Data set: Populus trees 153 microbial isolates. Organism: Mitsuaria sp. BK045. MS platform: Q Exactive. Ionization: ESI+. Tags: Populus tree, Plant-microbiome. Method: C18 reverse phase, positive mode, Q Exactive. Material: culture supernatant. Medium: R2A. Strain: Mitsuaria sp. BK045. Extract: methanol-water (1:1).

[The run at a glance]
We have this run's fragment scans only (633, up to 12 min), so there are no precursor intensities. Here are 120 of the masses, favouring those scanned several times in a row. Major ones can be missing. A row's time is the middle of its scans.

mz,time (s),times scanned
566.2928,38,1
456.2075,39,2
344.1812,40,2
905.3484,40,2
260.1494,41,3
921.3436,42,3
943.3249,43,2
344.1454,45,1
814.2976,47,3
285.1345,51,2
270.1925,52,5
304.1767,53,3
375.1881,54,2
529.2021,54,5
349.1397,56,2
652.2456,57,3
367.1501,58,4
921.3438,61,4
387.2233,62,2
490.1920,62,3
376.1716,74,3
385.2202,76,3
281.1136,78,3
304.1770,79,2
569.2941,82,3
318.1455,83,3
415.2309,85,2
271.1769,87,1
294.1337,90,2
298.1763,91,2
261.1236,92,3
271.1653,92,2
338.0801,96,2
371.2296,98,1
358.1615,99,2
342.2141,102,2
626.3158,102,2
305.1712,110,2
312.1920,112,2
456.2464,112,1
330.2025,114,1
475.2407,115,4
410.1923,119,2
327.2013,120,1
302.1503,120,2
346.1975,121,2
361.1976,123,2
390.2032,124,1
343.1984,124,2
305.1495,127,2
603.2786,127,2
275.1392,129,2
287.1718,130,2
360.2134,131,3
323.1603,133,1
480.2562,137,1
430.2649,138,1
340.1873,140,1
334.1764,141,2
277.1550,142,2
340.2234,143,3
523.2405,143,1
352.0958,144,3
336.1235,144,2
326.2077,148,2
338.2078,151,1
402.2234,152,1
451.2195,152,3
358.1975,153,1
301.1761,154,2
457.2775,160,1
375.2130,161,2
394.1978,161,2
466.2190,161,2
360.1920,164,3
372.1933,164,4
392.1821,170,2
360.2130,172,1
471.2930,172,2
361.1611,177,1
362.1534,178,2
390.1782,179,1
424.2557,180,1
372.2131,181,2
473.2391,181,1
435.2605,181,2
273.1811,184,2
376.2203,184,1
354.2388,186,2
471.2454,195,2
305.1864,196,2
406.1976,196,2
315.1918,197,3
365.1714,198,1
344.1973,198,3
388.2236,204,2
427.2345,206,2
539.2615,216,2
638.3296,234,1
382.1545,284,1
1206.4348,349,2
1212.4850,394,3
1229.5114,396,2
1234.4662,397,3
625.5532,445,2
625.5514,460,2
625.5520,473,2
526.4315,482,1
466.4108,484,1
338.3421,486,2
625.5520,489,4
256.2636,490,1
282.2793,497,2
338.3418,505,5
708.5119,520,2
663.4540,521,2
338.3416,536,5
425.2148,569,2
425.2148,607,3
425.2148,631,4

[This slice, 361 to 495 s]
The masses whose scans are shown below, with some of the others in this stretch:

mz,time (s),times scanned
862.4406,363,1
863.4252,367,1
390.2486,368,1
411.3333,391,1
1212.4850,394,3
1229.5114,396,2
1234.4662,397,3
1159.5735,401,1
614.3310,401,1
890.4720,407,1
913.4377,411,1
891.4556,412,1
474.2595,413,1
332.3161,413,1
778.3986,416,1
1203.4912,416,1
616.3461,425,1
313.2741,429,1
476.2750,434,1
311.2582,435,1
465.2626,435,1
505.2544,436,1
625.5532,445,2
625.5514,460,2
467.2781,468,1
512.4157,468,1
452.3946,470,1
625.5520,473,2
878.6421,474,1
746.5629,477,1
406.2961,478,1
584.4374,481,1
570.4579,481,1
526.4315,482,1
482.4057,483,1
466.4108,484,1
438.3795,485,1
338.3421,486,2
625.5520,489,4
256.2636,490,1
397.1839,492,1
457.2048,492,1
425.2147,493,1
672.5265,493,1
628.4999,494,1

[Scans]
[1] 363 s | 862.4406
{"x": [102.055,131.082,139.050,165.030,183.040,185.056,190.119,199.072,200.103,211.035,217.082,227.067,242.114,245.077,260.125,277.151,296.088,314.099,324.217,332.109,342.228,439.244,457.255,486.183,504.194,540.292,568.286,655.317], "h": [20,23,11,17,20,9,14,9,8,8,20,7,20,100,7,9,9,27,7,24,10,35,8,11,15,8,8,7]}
Small ions: 139.050 C6H7N2O2+, 131.082 C5H11N2O2+, 102.055 C4H8NO2+. Formula: undetermined. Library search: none.

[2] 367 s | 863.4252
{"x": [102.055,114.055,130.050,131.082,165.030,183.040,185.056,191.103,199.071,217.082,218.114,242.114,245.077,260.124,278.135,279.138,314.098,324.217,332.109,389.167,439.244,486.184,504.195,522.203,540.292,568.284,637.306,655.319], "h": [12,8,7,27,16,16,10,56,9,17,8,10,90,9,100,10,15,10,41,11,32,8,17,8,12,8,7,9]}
Small ions: 131.082 C5H11N2O2+, 130.050 C5H8NO3+, 114.055 C5H8NO2+, 102.055 C4H8NO2+. Formula: undetermined. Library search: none.

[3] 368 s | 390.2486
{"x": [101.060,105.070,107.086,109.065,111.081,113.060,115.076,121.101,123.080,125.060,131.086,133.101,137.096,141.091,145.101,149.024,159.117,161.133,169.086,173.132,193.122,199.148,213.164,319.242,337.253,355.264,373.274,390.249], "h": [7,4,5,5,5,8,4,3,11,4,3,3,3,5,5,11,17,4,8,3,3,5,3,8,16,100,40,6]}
Best ion formula, uncertain: C19H36NO7+. This scan alone may not settle the call. Much of the strong signal is not assigned to this ion.

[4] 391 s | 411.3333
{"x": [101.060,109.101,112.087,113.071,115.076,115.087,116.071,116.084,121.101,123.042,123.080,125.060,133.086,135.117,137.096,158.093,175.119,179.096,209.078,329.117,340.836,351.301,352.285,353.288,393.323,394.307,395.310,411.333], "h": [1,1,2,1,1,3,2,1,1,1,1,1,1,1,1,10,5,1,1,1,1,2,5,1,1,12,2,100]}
Tentatively the lipid FA 16:1 amide of arginine (C22H42N4O3, [M+H]+). Estimated probability 0.64.
Annotated peaks: 411.333 precursor | 394.307 C22H40N3O3+ | 393.323 C22H41N4O2+ | 352.285 C21H38NO3+ | 351.301 C21H39N2O2+ | 175.119 C6H15N4O2+ | 158.093 C6H12N3O2+ | 137.096 C9H13O+ | 135.117 C10H15+ | 125.060 C7H9O2+ | 123.080 C8H11O+ | 121.101 C9H13+ | 116.071 C5H10NO2+ | 115.087 C5H11N2O+ | 115.076 C6H11O2+ | 113.071 C5H9N2O+ | 112.087 C5H10N3+ | 109.101 C8H13+ | 101.060 C5H9O2+

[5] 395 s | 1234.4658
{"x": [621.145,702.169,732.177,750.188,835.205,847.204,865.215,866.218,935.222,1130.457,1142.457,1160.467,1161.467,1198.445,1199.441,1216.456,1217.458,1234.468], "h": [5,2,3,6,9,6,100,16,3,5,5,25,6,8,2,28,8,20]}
Mass differences fit H2O to 1216.456, C2H2O3 to 1160.467. Formula: undetermined. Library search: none.

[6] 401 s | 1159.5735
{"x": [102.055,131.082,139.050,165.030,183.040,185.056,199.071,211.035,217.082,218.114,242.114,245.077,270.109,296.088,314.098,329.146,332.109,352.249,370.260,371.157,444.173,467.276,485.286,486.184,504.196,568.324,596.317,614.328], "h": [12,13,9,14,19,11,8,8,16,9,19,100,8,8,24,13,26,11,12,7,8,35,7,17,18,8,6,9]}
Small ions: 139.050 C6H7N2O2+, 131.082 C5H11N2O2+, 102.055 C4H8NO2+. Formula: undetermined. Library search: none.

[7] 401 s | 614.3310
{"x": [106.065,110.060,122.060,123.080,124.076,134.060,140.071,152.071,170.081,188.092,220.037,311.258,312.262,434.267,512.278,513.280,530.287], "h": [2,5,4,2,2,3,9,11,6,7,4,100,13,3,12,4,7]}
Best ion formula, uncertain: C27H53NO12P+. Estimated probability 0.59.
Annotated peaks: 530.287 C26H45NO8P+ | 512.278 C26H43NO7P+ | 311.258 C19H35O3+ | 188.092 C8H14NO4+ | 170.081 C8H12NO3+ | 152.071 C8H10NO2+ | 140.071 C7H10NO2+ | 110.060 C6H8NO+
Ranked candidates for C27H52NO12P [M+H]+: CCCCCCC=CCCCCCCCC(=O)OCC(O)COP(=O)(O)OCCNCC1(O)OCC(O)C(O)C1O (in silico), p=9% | CCCCCCC=CCCCCCCCC(=O)OC(CO)COP(=O)(O)OCCNCC1(O)OCC(O)C(O)C1O (in silico), p=4% | none of these, p=87%

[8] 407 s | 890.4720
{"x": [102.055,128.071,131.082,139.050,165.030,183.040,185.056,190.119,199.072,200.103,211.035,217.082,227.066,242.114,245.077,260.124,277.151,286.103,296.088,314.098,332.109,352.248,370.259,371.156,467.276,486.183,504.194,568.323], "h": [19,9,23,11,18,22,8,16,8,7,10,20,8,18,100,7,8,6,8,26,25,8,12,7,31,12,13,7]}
Best ion formula, uncertain: C39H68N7O16+. Estimated probability 0.59.
Annotated peaks: 568.323 C28H46N3O9+ | 371.156 C15H23N4O7+ | 370.259 C20H36NO5+ | 352.248 C20H34NO4+ | 332.109 C12H18N3O8+ | 314.098 C12H16N3O7+ | 296.088 C12H14N3O6+ | 286.103 C11H16N3O6+ | 277.151 C10H21N4O5+ | 260.124 C10H18N3O5+ | 245.077 C9H13N2O6+ | 242.114 C10H16N3O4+ | 227.066 C9H11N2O5+ | 217.082 C8H13N2O5+ | 211.035 C8H7N2O5+ | 200.103 C8H14N3O3+ | 199.072 C8H11N2O4+ | 190.119 C7H16N3O3+ | 185.056 C7H9N2O4+ | 183.040 C7H7N2O4+ | 165.030 C7H5N2O3+ | 139.050 C6H7N2O2+ | 131.082 C5H11N2O2+ | 128.071 C6H10NO2+ | 102.055 C4H8NO2+

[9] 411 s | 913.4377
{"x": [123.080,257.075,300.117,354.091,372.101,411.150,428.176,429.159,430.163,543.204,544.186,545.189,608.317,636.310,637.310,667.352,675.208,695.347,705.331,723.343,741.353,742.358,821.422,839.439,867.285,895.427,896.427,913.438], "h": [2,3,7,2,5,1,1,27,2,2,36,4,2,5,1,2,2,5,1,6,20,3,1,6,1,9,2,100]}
Best ion formula, uncertain: C40H69N2O21+. Another ion of the same compound would help confirm this. Estimated probability 0.56.
Annotated peaks: 913.438 precursor | 895.427 C40H67N2O20+ | 839.439 C38H67N2O18+ | 741.353 C33H57O18+ | 723.343 C33H55O17+ | 675.208 C24H39N2O20+ | 667.352 C26H55N2O17+ | 636.310 C28H48N2O14+• | 544.186 C20H34NO16+ | 543.204 C20H35N2O15+ | 429.159 C29H21N2O2+ | 123.080 C8H11O+

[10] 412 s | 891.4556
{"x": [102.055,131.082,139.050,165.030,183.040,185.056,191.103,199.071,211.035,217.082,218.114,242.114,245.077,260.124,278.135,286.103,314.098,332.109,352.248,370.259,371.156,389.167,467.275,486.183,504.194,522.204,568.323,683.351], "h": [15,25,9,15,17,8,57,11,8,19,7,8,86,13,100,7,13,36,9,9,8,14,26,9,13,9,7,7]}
Small ions: 139.050 C6H7N2O2+, 131.082 C5H11N2O2+, 102.055 C4H8NO2+. Formula: undetermined. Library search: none.

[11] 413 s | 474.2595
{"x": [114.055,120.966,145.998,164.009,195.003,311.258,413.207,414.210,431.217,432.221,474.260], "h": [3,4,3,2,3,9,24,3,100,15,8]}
Tentatively the lipid LPE 16:1 (C21H42NO7P, [M+Na]+). Estimated probability 0.52.
Annotated peaks: 474.260 precursor | 431.217 C19H37NaO7P+ | 413.207 C19H35NaO6P+ | 311.258 C19H35O3+

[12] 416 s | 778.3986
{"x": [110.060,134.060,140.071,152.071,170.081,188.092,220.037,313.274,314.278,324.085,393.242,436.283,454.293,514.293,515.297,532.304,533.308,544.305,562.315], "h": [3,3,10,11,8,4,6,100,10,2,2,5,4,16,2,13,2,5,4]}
Small ions: 170.081 C8H12NO3+, 152.071 C8H10NO2+, 140.071 C7H10NO2+. Formula: undetermined. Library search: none.

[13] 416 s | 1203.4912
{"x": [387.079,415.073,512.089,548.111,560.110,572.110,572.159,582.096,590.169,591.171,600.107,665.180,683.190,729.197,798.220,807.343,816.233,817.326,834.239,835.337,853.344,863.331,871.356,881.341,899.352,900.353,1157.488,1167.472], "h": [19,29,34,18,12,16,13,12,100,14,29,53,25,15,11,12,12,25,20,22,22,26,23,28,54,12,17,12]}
Mass differences fit 2 H2O to 1167.472, CH2O2 to 1157.488. Formula: undetermined. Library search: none.

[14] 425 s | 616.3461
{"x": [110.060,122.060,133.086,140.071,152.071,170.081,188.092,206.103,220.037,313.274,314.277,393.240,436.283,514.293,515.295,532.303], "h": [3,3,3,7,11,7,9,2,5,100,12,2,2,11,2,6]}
C27H55NO12P+; most likely C27H54NO12P as [M+H]+. No structure assigned. Estimated probability 0.89.
Annotated peaks: 532.303 C26H47NO8P+ | 514.293 C26H45NO7P+ | 313.274 C19H37O3+ | 220.037 C7H11NO5P+ | 188.092 C8H14NO4+ | 170.081 C8H12NO3+ | 152.071 C8H10NO2+ | 140.071 C7H10NO2+
Ranked candidates for C27H54NO12P [M+H]+: CCCCCCCCCCCCCCCC(=O)OCC(O)COP(=O)(O)OCCNCC1(O)OCC(O)C(O)C1O, p=41% | CCCCCCCCCCCCCCCC(=O)OC(CO)COP(=O)(O)OCCNCC1(O)OCC(O)C(O)C1O, p=13% | none of these, p=46%

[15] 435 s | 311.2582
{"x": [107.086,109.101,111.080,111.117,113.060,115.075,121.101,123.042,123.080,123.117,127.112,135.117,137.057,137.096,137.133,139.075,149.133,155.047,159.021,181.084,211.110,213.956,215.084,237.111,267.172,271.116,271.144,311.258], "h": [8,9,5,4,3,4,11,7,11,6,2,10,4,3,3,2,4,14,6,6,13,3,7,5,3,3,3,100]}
Composition C19H35O3+; not identified further. Estimated probability 1.00.
Annotated peaks: 311.258 precursor | 149.133 C11H17+ | 139.075 C8H11O2+ | 137.133 C10H17+ | 137.096 C9H13O+ | 135.117 C10H15+ | 127.112 C8H15O+ | 123.117 C9H15+ | 123.080 C8H11O+ | 121.101 C9H13+ | 115.075 C6H11O2+ | 113.060 C6H9O2+ | 111.117 C8H15+ | 111.080 C7H11O+ | 109.101 C8H13+ | 107.086 C8H11+

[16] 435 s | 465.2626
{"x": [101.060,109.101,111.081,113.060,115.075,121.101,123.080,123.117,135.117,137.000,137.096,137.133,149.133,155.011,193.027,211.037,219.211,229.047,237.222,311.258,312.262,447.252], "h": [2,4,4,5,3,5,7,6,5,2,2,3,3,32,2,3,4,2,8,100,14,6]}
Tentatively the lipid LPG 16:1 (C22H43O9P, [M+H-H2O]+). Estimated probability 0.69.
Annotated peaks: 447.252 C22H40O7P+ | 311.258 C19H35O3+ | 237.222 C16H29O+ | 155.011 C3H8O5P+ | 135.117 C10H15+ | 123.117 C9H15+ | 123.080 C8H11O+ | 121.101 C9H13+ | 113.060 C6H9O2+ | 111.081 C7H11O+

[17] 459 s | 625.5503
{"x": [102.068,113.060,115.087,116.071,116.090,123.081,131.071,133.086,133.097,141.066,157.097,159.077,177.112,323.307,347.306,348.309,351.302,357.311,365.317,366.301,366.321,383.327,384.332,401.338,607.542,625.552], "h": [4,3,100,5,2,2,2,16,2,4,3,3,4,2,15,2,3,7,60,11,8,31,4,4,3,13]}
C37H73N2O5+; most likely C37H72N2O5 as [M+H]+. No structure assigned. Estimated probability 0.99.
Annotated peaks: 625.552 precursor | 383.327 C22H43N2O3+ | 366.301 C22H40NO3+ | 365.317 C22H41N2O2+ | 357.311 C20H41N2O3+ | 141.066 C6H9N2O2+ | 116.071 C5H10NO2+ | 115.087 C5H11N2O+
Ranked candidates for C37H72N2O5 [M+H]+: Ornithine-containing lipid, CC(C)CCCCCCCCCCCC(=O)OC(CCCCCCCCCCCC(C)C)CC(=O)NC(CCCN)C(=O)O, p=13% | none of these, p=87%

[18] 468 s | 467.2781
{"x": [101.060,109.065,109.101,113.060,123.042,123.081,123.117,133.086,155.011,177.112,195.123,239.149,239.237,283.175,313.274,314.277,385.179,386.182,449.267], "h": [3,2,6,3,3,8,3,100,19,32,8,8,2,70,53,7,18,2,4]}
Probably LPG 16:0, C22H45O9P, as [M+H-H2O]+. Estimated probability 0.76.
Annotated peaks: 313.274 C19H37O3+ | 195.123 C8H19O5+ | 177.112 C8H17O4+ | 155.011 C3H8O5P+ | 133.086 C6H13O3+ | 123.081 C8H11O+ | 109.101 C8H13+

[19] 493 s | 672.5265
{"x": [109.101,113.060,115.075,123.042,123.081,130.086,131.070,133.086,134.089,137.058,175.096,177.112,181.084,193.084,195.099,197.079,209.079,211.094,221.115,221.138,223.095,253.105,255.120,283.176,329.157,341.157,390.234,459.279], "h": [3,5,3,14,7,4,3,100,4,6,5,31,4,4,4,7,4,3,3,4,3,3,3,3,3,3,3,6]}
Best ion formula, uncertain: C34H74NO11+. Estimated probability 0.67.
Annotated peaks: 459.279 C20H43O11+ | 221.138 C10H21O5+ | 177.112 C8H17O4+ | 175.096 C8H15O4+ | 133.086 C6H13O3+ | 123.081 C8H11O+ | 113.060 C6H9O2+
Ranked candidates for C34H70O11 [M+NH4]+: CCCCCCCCCCCCCCOCCOCCOCCOCCOCCOCCOCCOCCOCCOCCO, p=10% | none of these, p=90%

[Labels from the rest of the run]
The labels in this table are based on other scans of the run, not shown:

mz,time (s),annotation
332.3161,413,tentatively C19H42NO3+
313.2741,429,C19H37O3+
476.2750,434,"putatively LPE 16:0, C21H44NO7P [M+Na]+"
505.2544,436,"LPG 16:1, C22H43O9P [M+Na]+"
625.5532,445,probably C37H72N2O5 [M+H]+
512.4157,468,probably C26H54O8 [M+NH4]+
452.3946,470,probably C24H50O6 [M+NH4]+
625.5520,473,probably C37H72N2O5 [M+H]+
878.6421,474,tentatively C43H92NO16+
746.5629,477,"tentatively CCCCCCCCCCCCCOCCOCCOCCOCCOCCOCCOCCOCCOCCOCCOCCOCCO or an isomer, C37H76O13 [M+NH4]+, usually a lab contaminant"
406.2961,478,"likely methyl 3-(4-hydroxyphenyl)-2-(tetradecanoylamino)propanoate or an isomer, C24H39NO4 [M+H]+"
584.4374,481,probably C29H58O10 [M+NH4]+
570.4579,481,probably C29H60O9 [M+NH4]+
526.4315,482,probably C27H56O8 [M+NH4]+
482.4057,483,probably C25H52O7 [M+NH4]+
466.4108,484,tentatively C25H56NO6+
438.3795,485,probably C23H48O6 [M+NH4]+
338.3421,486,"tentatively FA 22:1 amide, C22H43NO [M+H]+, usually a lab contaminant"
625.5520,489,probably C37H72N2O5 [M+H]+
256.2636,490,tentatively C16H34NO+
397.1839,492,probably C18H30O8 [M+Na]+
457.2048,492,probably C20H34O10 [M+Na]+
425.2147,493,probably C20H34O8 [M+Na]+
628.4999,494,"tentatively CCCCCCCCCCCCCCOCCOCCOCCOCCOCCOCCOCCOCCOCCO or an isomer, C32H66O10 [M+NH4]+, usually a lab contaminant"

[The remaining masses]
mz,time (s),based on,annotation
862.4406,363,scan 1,no label
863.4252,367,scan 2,no label
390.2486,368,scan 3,tentatively C19H36NO7+ (the spectrum may be mixed)
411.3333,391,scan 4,"tentatively FA 16:1 amide of arginine, C22H42N4O3 [M+H]+"
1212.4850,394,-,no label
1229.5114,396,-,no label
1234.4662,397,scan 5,no label
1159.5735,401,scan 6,no label
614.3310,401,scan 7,tentatively C27H53NO12P+
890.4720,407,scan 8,tentatively C39H68N7O16+
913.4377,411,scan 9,tentatively C40H69N2O21+
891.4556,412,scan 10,no label
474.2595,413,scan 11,"tentatively LPE 16:1, C21H42NO7P [M+Na]+"
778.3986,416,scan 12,no label
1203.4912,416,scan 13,no label
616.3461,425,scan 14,probably C27H54NO12P [M+H]+
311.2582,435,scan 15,C19H35O3+
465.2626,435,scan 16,"tentatively LPG 16:1, C22H43O9P [M+H-H2O]+"
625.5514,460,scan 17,probably C37H72N2O5 [M+H]+
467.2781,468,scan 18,"likely LPG 16:0, C22H45O9P [M+H-H2O]+"
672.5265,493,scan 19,"tentatively C34H74NO11+, in a PEG-type series, so probably a contaminant"